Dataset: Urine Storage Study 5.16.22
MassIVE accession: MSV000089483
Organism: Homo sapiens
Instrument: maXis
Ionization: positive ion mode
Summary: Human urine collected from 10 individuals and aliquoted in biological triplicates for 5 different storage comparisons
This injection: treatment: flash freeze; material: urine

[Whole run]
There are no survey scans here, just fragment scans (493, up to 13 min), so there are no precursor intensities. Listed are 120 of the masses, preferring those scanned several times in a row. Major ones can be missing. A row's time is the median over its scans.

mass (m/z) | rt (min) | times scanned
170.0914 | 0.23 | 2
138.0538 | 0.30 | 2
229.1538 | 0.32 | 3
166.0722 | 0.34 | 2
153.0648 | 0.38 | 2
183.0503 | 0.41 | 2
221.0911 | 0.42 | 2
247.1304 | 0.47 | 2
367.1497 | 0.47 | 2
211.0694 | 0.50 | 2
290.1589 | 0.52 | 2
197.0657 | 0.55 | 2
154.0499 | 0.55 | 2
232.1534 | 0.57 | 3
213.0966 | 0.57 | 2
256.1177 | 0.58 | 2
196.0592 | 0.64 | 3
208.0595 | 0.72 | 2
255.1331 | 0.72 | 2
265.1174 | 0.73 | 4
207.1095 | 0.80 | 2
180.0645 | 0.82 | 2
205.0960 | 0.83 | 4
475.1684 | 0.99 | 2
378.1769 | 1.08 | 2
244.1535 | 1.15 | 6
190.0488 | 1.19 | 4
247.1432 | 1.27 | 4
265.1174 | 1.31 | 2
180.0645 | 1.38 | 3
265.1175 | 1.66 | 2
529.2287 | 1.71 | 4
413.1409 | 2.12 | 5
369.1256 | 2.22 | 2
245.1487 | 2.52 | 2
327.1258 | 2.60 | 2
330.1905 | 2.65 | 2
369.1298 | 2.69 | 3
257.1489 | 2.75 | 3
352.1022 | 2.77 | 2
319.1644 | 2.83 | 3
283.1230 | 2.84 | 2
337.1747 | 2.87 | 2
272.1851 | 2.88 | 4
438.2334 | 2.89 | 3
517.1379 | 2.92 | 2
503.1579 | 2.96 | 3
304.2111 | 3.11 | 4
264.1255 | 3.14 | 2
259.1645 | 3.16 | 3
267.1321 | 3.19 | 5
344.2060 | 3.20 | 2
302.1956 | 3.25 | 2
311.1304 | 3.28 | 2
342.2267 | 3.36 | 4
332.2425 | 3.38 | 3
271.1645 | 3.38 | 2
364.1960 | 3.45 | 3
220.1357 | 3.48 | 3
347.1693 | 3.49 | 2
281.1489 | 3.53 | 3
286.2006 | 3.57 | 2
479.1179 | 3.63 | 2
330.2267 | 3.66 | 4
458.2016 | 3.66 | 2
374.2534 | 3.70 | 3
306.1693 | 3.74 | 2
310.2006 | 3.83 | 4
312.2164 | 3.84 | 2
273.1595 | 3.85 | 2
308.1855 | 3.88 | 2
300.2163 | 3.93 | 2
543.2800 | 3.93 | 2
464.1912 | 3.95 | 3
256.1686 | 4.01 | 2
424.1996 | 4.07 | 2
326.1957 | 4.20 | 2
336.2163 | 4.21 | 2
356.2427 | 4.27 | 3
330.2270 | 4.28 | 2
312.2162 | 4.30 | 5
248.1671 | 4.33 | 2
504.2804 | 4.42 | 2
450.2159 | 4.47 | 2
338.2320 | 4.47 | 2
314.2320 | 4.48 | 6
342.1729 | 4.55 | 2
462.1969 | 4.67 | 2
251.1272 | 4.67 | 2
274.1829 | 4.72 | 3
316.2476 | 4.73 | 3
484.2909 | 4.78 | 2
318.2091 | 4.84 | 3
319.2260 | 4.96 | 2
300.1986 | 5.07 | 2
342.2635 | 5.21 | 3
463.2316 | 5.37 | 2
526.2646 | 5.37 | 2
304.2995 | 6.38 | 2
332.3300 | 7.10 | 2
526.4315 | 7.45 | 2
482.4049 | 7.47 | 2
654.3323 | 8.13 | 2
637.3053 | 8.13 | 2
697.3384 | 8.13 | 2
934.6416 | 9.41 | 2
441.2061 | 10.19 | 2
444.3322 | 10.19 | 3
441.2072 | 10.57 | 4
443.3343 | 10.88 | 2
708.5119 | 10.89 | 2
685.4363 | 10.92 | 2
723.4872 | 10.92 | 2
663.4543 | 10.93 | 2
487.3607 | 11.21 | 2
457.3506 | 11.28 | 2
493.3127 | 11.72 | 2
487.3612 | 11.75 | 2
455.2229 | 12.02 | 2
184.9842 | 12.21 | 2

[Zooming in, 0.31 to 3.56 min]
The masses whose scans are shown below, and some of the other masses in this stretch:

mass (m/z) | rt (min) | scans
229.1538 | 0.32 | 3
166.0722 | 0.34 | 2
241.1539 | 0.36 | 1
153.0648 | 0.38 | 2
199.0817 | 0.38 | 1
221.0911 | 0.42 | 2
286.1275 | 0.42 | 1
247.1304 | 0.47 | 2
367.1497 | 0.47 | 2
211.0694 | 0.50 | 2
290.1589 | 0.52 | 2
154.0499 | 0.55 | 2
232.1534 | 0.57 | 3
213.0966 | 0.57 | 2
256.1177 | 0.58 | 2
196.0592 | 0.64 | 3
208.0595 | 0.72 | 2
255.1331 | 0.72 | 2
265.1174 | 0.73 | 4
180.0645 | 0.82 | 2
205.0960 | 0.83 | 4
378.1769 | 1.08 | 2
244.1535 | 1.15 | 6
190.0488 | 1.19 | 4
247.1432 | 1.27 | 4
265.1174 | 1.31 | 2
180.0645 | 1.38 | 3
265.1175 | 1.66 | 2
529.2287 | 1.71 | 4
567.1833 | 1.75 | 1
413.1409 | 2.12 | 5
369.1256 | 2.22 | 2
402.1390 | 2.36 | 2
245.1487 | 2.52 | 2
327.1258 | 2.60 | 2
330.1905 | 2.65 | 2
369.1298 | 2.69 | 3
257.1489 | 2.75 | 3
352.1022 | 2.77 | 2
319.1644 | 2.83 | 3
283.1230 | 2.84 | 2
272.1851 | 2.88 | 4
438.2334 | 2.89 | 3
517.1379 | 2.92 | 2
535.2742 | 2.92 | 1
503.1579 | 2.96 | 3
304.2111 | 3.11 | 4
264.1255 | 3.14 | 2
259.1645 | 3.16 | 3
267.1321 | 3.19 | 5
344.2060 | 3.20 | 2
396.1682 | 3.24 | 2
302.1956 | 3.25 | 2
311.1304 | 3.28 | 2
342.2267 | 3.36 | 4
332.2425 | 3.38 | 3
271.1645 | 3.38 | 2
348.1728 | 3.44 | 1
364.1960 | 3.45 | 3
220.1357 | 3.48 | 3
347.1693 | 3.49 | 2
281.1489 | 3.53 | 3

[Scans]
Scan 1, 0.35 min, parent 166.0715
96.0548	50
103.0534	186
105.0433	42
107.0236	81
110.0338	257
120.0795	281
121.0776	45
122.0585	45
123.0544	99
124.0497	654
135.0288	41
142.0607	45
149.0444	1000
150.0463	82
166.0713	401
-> Likely formula C6H7N5O ([M+H]+, ion C6H8N5O+).
Ranked candidates for C6H7N5O [M+H]+:
  1-Methylguanine, Cn1c(N)nc2nc[nH]c2c1=O: 11%
  7-MeG, Cn1cnc2nc(N)nc(O)c21: 8%
  2-amino-9-methanidyl-1,9-dihydropurin-9-ium-6-one, [CH2-][NH+]1C=Nc2c1nc(N)[nH]c2=O: 7%
  Cn1c(=O)[nH]c2[nH]cnc2c1=N: 4%
  3-Methyl-guanine, Cn1c(N)nc(=O)c2[nH]cnc21: 3%
  something else: 67%
Assigned peaks:
  96.0548: C4H6N3+ loss of C2H2N2O
  107.0236: C5H3N2O+ loss of CH5N3
  110.0338: C4H4N3O+ loss of C2H4N2
  124.0497: C5H6N3O+ loss of CH2N2
  135.0288: C5H3N4O+ loss of CH5N
  149.0444: C6H5N4O+ loss of NH3
  166.0713: C6H8N5O+ precursor

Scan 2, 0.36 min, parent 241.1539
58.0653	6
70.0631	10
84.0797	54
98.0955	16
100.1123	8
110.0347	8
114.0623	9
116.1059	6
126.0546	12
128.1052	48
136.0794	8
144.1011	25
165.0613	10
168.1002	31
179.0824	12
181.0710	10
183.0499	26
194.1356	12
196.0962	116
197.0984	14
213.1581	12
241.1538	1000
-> Ion formula C12H21N2O3+; adduct and structure open.
Assigned peaks:
  58.0653: C3H8N+
  84.0797: C5H10N+
  98.0955: C6H12N+
  116.1059: C6H14NO+
  126.0546: C6H8NO2+
  128.1052: C7H14NO+
  144.1011: C7H14NO2+ loss of C5H7NO
  168.1002: C9H14NO2+ loss of C3H7NO
  196.0962: C10H14NO3+ loss of C2H7N
  213.1581: C11H21N2O2+ loss of CO
  241.1538: C12H21N2O3+ precursor

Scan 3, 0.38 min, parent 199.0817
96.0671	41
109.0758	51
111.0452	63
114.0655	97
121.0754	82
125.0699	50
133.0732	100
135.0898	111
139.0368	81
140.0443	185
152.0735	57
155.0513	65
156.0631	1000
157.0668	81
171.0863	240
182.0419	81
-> Likely formula C7H10N4O3 ([M+H]+, ion C7H11N4O3+).
Ranked candidates for C7H10N4O3 [M+H]+:
  CN(C=O)c1c(N)[nH]c(=O)n(C)c1=O: 6%
  CNc1[nH]c(=O)[nH]c(=O)c1N(C)C=O: 4%
  6-Amino-5-(N-methylformylamino)-1-methyluracil, CN(C=O)c1c(N)n(C)c(=O)[nH]c1=O: 4%
  something else: 86%
Assigned peaks:
  109.0758: C6H9N2+ loss of CH2N2O3
  114.0655: C4H8N3O+ loss of C3H3NO2
  125.0699: C6H9N2O+ loss of CH2N2O2
  140.0443: C5H6N3O2+ loss of C2H5NO
  156.0631: C5H8N4O2+•
  171.0863: C6H11N4O2+ loss of CO

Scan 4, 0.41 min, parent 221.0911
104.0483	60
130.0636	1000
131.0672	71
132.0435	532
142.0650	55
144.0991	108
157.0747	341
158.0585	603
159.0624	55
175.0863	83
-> Likely formula C11H12N2O3 ([M+H]+, ion C11H13N2O3+).
Ranked candidates for C11H12N2O3 [M+H]+:
  Oxindolylalanine, NC(CC1C(=O)Nc2ccccc21)C(=O)O: 39%
  2-amino-3-(3-hydroxyindol-3-yl)propanoic acid, NC(CC1(O)C=Nc2ccccc21)C(=O)O: 5%
  2-(3-amino-2-oxo-3,4-dihydro-1H-quinolin-4-yl)acetic acid, NC1C(=O)Nc2ccccc2C1CC(=O)O: 4%
  NC1CC2(O)C(O)c3ccccc3N2C1=O (in silico): 3%
  something else: 49%
Assigned peaks:
  104.0483: C7H6N+
  130.0636: C9H8N+ loss of C2H5NO3
  132.0435: C8H6NO+ loss of C3H7NO2
  157.0747: C10H9N2+ loss of CH2O2 + H2O
  158.0585: C10H8NO+ loss of CH5NO2

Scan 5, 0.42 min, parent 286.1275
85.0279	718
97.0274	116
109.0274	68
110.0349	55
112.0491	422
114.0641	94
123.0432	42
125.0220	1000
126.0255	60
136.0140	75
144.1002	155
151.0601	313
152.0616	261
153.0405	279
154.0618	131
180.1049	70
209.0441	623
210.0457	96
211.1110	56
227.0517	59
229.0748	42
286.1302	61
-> Likely formula C13H19NO6 ([M+H]+, ion C13H20NO6+).
Ranked candidates for C13H19NO6 [M+H]+:
  5-hydroxymethyl-2-furoylcarnitine, C[N+](C)(C)CC(CC(=O)[O-])OC(=O)c1ccc(CO)o1: 49%
  C=C(C(=C)C(=O)OC(CC(=O)[O-])C[N+](C)(C)C)C(=O)O: 7%
  C[N+](C)(C)CC(O)(CC(=O)[O-])C(=O)c1ccc(CO)o1: 4%
  something else: 40%
Assigned peaks:
  85.0279: C4H5O2+
  97.0274: C5H5O2+
  109.0274: C6H5O2+
  123.0432: C7H7O2+
  125.0220: C6H5O3+
  144.1002: C7H14NO2+
  152.0616: C12H8+•
  153.0405: C7H7NO3+•
  154.0618: C8H10O3+•
  227.0517: C10H11O6+ loss of C3H9N

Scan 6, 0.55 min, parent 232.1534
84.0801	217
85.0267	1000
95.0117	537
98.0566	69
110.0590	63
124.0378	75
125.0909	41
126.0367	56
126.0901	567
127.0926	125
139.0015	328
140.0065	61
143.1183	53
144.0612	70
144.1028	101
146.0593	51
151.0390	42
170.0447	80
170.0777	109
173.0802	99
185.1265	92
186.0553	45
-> Ion formula C11H22NO4+; adduct and structure open. Class: Fatty Acyls.
Assigned peaks:
  84.0801: C5H10N+
  85.0267: C4H5O2+
  95.0117: C5H3O2+
  110.0590: C6H8NO+
  124.0378: C6H6NO2+
  126.0901: C7H12NO+
  173.0802: C8H13O4+ loss of C3H9N

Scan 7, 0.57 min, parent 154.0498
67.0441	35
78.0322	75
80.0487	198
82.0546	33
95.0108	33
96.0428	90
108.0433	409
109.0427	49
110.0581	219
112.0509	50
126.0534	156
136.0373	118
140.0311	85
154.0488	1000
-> Likely formula C7H7NO3 ([M+H]+, ion C7H8NO3+). Class: Pyridines and derivatives.
Ranked candidates for C7H7NO3 [M+H]+:
  1-Methyl-6-oxo-1,6-dihydropyridine-3-carboxylic acid, Cn1cc(C(=O)O)ccc1=O: 18%
  something else: 82%
Assigned peaks:
  78.0322: C5H4N+ loss of C2H4O3
  80.0487: C5H6N+ loss of C2H2O3
  96.0428: C5H6NO+ loss of C2H2O2
  108.0433: C6H6NO+ loss of CH2O2
  126.0534: C6H8NO2+ loss of CO
  136.0373: C7H6NO2+ loss of H2O
  154.0488: C7H8NO3+ precursor

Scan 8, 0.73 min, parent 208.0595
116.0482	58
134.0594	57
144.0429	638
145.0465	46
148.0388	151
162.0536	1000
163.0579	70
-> Likely formula C10H9NO4 ([M+H]+, ion C10H10NO4+). Class: Indoles and derivatives.
Ranked candidates for C10H9NO4 [M+H]+:
  2-(7-hydroxy-2-oxo-1,3-dihydroindol-3-yl)acetic acid, O=C(O)CC1C(=O)Nc2c(O)cccc21: 14%
  2-(6-hydroxy-2-oxo-1,3-dihydroindol-3-yl)acetic acid, O=C(O)CC1C(=O)Nc2cc(O)ccc21: 5%
  2-(5-hydroxy-2-oxo-1,3-dihydroindol-3-yl)acetic acid, O=C(O)CC1C(=O)Nc2ccc(O)cc21 (in silico): 3%
  something else: 78%
Assigned peaks:
  116.0482: C8H6N+ loss of C2H4O4
  134.0594: C8H8NO+ loss of C2H2O3
  144.0429: C9H6NO+ loss of CH2O2 + H2O
  148.0388: C8H6NO2+ loss of C2H4O2
  162.0536: C9H8NO2+ loss of CH2O2

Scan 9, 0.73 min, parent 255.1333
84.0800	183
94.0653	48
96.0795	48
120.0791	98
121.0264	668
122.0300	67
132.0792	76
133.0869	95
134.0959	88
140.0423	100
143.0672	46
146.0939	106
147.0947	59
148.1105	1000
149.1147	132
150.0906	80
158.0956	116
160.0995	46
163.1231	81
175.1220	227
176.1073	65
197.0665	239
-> Likely formula C12H18N2O4 ([M+H]+, ion C12H19N2O4+).
Assigned peaks:
  84.0800: C5H10N+
  96.0795: C6H10N+
  120.0791: C8H10N+
  121.0264: C7H5O2+
  132.0792: C9H10N+
  134.0959: C9H12N+
  148.1105: C10H14N+
  150.0906: C9H12NO+
  158.0956: C11H12N+
  175.1220: C11H15N2+ loss of CH4O4
  197.0665: C9H11NO4+•

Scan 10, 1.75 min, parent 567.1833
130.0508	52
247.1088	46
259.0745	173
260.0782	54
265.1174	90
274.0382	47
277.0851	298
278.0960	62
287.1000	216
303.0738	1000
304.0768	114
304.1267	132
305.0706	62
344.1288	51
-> Ion formula C26H32KN4O8+; adduct and structure open. This ion alone may not settle the call.
Assigned peaks:
  247.1088: C18H15O+
  259.0745: C18H11O2+
  277.0851: C18H13O3+
  287.1000: C15H15N2O4+

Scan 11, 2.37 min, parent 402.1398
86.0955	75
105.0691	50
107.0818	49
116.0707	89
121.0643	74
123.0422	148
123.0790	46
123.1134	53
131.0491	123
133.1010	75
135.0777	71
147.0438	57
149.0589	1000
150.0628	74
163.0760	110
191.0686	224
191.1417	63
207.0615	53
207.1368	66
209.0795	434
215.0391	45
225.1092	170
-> Likely formula C17H20O10 ([M+NH4]+, ion C17H24NO10+).
Ranked candidates for C17H20O10 [M+NH4]+:
  O=C1CCC(Cc2ccc(O)c(OC3OC(C(=O)O)C(O)C(O)C3O)c2)O1: 18%
  O=C1CCC(Cc2ccc(OC3OC(C(=O)O)C(O)C(O)C3O)c(O)c2)O1: 10%
  something else: 72%
Assigned peaks:
  105.0691: C8H9+
  121.0643: C8H9O+
  123.0422: C7H7O2+
  123.0790: C8H11O+
  133.1010: C10H13+
  149.0589: C9H9O2+
  191.0686: C11H11O3+
  191.1417: C13H19O+
  207.1368: C13H19O2+
  209.0795: C11H13O4+
  215.0391: C5H11O9+
  225.1092: C12H17O4+

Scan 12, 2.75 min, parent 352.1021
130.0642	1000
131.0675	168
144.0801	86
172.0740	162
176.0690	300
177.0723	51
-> Likely formula C16H17NO8 ([M+H]+, ion C16H18NO8+).
Ranked candidates for C16H17NO8 [M+H]+:
  O=C(O)Cc1cn(C2OC(C(=O)O)C(O)C(O)C2O)c2ccccc12 (in silico): 19%
  Indolylacetylglucuronide, O=C(Cc1c[nH]c2ccccc12)OC1OC(C(=O)O)C(O)C(O)C1O: 4%
  something else: 77%
Assigned peaks:
  130.0642: C9H8N+
  144.0801: C10H10N+
  172.0740: C11H10NO+
  176.0690: C10H10NO2+

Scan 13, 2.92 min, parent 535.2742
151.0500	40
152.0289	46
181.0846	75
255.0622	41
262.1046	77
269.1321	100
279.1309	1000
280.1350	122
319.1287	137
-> Tentative composition C24H40N4NaO8+. Class: Carboxylic acids and derivatives.
Assigned peaks:
  181.0846: C10H13O3+
  262.1046: C14H16NO4+
  279.1309: C14H19N2O4+
  319.1287: C21H19O3+

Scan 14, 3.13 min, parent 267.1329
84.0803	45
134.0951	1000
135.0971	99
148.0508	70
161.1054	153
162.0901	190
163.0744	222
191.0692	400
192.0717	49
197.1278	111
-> By mass alone: 161.1054 C10H13N2+, 134.0951 C9H12N+. Tentative formulas, best first: C13H19N2O4+ 0.50.

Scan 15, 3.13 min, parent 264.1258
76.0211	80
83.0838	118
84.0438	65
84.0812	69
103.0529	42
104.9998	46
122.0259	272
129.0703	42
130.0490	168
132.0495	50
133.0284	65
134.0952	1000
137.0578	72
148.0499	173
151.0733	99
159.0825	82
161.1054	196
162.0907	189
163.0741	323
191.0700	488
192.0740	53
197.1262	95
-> Likely formula C11H21NO4S ([M+H]+, ion C11H22NO4S+). Class: Carboxylic acids and derivatives. A better scan would help confirm this.
Assigned peaks:
  76.0211: C2H6NS+
  83.0838: C6H11+
  84.0438: C4H6NO+
  103.0529: C8H7+
  104.9998: C3H5O2S+
  122.0259: C3H8NO2S+
  130.0490: C5H8NO3+
  134.0952: C9H12N+
  137.0578: C8H9O2+
  151.0733: C9H11O2+
  159.0825: C8H15OS+
  162.0907: C10H12NO+
  163.0741: C10H11O2+

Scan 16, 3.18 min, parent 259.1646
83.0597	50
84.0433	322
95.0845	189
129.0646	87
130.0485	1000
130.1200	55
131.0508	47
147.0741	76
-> [M+H]+ of C12H22N2O4; a weak lead is 4-methylhexanoylglutamine, CCC(C)CCC(=O)NC(CCC(N)=O)C(=O)O or something close to it. Class: Carboxylic acids and derivatives.
Assigned peaks:
  83.0597: C4H7N2+
  84.0433: C4H6NO+
  95.0845: C7H11+
  129.0646: C5H9N2O2+
  130.0485: C5H8NO3+
  147.0741: C5H11N2O3+

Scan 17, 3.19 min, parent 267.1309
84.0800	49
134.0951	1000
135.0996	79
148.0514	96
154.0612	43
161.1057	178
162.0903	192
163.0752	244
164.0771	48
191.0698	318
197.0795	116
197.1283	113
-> By mass alone: 161.1057 C10H13N2+, 134.0951 C9H12N+.

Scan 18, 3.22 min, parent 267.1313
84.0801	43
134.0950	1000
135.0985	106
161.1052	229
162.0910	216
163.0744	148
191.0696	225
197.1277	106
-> Tentative composition C13H19N2O4+. This spectrum alone may not be enough to confirm it.
Ranked candidates for C13H18N2O4 [M+H]+:
  COC(=O)c1cc(NC(CC(C)C)C(=O)O)ccn1: 12%
  COC(=O)c1ccc(NC(CC(C)C)C(=O)O)cn1 (in silico): 11%
  something else: 77%
Assigned peaks:
  84.0801: C5H10N+
  134.0950: C9H12N+
  161.1052: C10H13N2+
  163.0744: C10H11O2+
  191.0696: C11H11O3+ loss of C2H8N2O
  197.1277: C10H17N2O2+ loss of C3H2O2

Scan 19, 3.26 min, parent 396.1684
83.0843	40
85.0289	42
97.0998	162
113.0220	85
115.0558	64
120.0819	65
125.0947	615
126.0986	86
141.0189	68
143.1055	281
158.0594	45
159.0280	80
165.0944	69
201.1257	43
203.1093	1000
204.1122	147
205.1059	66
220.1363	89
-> Tentative composition C16H30NO8S+.
Assigned peaks:
  83.0843: C6H11+
  97.0998: C7H13+
  113.0220: C5H5O3+
  115.0558: C6H11S+
  125.0947: C8H13O+
  143.1055: C8H15O2+
  158.0594: C10H8NO+
  159.0280: C6H7O5+
  201.1257: C14H17O+
  203.1093: C10H19O2S+
  205.1059: C9H17O5+

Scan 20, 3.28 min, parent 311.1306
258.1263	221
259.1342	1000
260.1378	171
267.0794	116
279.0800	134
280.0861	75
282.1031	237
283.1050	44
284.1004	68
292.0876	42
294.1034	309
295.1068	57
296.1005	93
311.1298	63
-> [M+H]+ of C19H19ClN2, probably Desloratadine, Clc1ccc2c(c1)CCc1cccnc1C2=C1CCNCC1. Class: Benzazepines.
Ranked candidates for C19H19ClN2 [M+H]+:
  Desloratadine, Clc1ccc2c(c1)CCc1cccnc1C2=C1CCNCC1: 83%
  Clc1ccc2c(c1)CCc1ccncc1C2=C1CCNCC1: 4%
  something else: 13%
Assigned peaks:
  259.1342: C19H17N+•
  267.0794: C17H14ClN+•
  279.0800: C18H14ClN+•
  280.0861: C18H15ClN+ loss of CH5N
  282.1031: C18H17ClN+ loss of CH3N
  294.1034: C19H17ClN+ loss of NH3
  311.1298: C19H20ClN2+ precursor

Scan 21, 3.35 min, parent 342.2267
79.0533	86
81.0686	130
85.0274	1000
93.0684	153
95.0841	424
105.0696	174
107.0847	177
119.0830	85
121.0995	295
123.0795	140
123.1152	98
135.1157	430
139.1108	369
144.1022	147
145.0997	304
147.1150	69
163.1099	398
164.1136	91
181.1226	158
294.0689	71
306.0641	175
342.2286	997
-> Tentative formulas, best first: C18H32NO5+ 0.72. Assuming C18H32NO5+: assigned product ions: 163.1099 C11H15O+, 147.1150 C11H15+, 145.0997 C11H13+, 139.1108 C9H15O+, 135.1157 C10H15+, 123.1152 C9H15+, 123.0795 C8H11O+, 121.0995 C9H13+, 107.0847 C8H11+, 105.0696 C8H9+, 95.0841 C7H11+, 93.0684 C7H9+, 85.0274 C4H5O2+, 81.0686 C6H9+, 79.0533 C6H7+.

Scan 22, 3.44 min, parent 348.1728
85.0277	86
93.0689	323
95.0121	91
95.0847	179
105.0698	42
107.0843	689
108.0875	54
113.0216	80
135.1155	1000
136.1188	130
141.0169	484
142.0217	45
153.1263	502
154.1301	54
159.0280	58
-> Tentative composition C16H27O8+. The selected precursor is its M+1 isotope peak.

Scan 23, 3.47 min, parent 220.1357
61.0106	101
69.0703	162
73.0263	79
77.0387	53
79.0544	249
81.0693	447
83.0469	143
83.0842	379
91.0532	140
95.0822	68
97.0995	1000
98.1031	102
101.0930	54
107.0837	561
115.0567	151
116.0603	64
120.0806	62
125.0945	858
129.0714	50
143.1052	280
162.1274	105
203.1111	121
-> Tentative composition C10H22NO2S+. This spectrum alone may not be enough to confirm it.
Assigned peaks:
  61.0106: C2H5S+
  77.0387: C6H5+
  79.0544: C6H7+
  81.0693: C6H9+
  83.0842: C6H11+
  91.0532: C7H7+
  97.0995: C7H13+
  107.0837: C8H11+
  115.0567: C6H11S+
  120.0806: C8H10N+
  125.0945: C8H13O+
  129.0714: C7H13S+ loss of C3H9NO2
  143.1052: C8H15O2+ loss of C2H7NS

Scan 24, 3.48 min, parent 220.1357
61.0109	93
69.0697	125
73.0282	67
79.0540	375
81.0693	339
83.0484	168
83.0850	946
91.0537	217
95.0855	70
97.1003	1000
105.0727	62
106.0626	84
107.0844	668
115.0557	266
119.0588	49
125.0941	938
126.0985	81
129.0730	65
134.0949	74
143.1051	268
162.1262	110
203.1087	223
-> Tentative composition C10H22NO2S+. This spectrum alone may not be enough to confirm it.
Assigned peaks:
  61.0109: C2H5S+
  69.0697: C5H9+
  73.0282: C3H5O2+
  79.0540: C6H7+
  81.0693: C6H9+
  83.0484: C5H7O+
  83.0850: C6H11+
  91.0537: C7H7+
  95.0855: C7H11+
  97.1003: C7H13+
  105.0727: C5H13S+
  107.0844: C8H11+
  115.0557: C6H11S+
  125.0941: C8H13O+
  129.0730: C7H13S+ loss of C3H9NO2
  134.0949: C9H12N+
  143.1051: C8H15O2+ loss of C2H7NS
  203.1087: C10H19O2S+ loss of NH3

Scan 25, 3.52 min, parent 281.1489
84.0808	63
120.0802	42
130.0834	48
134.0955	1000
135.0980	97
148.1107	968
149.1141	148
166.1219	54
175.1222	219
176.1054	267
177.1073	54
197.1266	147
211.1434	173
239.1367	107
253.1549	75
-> Likely formula C14H20N2O4 ([M+H]+, ion C14H21N2O4+).
Ranked candidates for C14H20N2O4 [M+H]+:
  CC(=O)NC(CCCCn1c(C)ccc1C=O)C(=O)O (in silico): 17%
  something else: 83%
Assigned peaks:
  84.0808: C5H10N+
  120.0802: C8H10N+
  134.0955: C9H12N+
  148.1107: C10H14N+
  166.1219: C10H16NO+
  175.1222: C11H15N2+
  176.1054: C11H14NO+
  197.1266: C10H17N2O2+ loss of C4H4O2
  211.1434: C11H19N2O2+ loss of C3H2O2
  239.1367: C12H19N2O3+ loss of C2H2O

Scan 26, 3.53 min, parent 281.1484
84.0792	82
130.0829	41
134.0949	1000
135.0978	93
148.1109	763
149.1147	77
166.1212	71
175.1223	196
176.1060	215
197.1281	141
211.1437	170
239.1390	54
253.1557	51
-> Likely formula C14H20N2O4 ([M+H]+, ion C14H21N2O4+).
Ranked candidates for C14H20N2O4 [M+H]+:
  CC(=O)NC(CCCCn1c(C)ccc1C=O)C(=O)O (in silico): 17%
  something else: 83%
Assigned peaks:
  84.0792: C5H10N+
  134.0949: C9H12N+
  148.1109: C10H14N+
  166.1212: C10H16NO+
  175.1223: C11H15N2+
  176.1060: C11H14NO+

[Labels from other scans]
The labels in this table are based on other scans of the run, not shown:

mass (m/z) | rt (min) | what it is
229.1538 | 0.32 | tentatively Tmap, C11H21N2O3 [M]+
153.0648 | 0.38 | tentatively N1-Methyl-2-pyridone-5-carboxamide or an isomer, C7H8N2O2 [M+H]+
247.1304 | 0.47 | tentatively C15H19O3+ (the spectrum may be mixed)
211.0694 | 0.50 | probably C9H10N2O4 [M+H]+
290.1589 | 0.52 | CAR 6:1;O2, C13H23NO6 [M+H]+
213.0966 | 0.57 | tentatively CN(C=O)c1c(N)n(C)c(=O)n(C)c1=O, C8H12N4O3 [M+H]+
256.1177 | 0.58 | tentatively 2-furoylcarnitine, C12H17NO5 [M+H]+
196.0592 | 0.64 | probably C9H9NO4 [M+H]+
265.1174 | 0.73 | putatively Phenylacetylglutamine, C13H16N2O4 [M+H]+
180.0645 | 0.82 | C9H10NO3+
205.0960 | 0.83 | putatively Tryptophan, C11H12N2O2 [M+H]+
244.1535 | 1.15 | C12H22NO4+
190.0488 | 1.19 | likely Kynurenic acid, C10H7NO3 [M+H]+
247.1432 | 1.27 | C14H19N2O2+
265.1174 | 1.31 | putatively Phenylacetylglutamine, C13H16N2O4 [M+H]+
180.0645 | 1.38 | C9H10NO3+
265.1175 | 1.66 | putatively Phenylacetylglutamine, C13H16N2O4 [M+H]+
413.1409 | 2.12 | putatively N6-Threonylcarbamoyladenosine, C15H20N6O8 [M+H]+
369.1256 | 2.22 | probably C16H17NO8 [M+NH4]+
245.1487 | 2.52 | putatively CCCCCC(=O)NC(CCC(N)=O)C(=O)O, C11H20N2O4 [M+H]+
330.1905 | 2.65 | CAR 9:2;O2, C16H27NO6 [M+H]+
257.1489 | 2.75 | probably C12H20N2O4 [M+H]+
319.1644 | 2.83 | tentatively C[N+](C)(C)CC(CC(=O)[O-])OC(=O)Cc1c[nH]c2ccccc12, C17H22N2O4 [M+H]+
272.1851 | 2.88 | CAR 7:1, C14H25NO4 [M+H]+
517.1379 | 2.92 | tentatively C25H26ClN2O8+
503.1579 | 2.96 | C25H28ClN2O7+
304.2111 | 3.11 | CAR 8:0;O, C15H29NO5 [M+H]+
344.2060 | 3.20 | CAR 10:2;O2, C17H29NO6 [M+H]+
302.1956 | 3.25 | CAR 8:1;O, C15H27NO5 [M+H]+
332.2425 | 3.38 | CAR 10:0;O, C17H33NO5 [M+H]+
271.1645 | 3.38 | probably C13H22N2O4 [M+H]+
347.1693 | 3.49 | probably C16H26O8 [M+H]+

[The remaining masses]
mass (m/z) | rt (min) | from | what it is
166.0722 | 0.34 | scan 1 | probably C6H7N5O [M+H]+
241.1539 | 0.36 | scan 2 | C12H21N2O3+
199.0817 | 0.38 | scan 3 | probably C7H10N4O3 [M+H]+
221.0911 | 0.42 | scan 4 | probably C11H12N2O3 [M+H]+
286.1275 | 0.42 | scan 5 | probably C13H19NO6 [M+H]+
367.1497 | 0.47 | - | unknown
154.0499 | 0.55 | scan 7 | probably C7H7NO3 [M+H]+
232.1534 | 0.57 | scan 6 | C11H22NO4+
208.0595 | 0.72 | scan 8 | probably C10H9NO4 [M+H]+
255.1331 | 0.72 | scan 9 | probably C12H18N2O4 [M+H]+
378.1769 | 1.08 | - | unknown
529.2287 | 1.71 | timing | probably [2M+H]+ of the molecule that gives 265.1175 (putatively Phenylacetylglutamine)
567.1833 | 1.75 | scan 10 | probably C26H32KN4O8+
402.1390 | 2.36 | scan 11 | probably C17H20O10 [M+NH4]+
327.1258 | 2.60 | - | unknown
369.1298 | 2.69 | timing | probably [M+NH4]+ of the molecule that gives 352.1022 (C16H17NO8)
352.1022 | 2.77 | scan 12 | probably C16H17NO8 [M+H]+
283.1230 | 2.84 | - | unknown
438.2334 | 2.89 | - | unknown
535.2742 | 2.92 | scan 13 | tentatively C24H40N4NaO8+
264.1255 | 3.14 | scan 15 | probably C11H21NO4S [M+H]+
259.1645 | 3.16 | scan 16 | tentatively 4-methylhexanoylglutamine or an isomer, C12H22N2O4 [M+H]+
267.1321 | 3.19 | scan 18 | tentatively C13H19N2O4+
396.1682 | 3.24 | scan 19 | tentatively C16H30NO8S+
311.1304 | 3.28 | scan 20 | likely Desloratadine, C19H19ClN2 [M+H]+
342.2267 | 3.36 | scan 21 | unknown
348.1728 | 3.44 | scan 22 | perhaps an isotope peak of C16H27O8+
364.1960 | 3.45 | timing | probably [M+NH4]+ of the molecule that gives 347.1693 (C16H26O8)
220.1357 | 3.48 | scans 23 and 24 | tentatively C10H22NO2S+
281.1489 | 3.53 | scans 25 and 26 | probably C14H20N2O4 [M+H]+

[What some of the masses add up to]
- At 1.66 min, 2 masses probably come from one molecule, putatively Phenylacetylglutamine (C13H16N2O4): 265.1175 [M+H]+ and 529.2287 [2M+H]+.
- At 2.77 min, 2 masses probably come from one molecule, C16H17NO8: 352.1022 [M+H]+ and 369.1298 [M+NH4]+.
- At 3.49 min, 2 masses probably come from one molecule, C16H26O8: 347.1693 [M+H]+ and 364.1960 [M+NH4]+.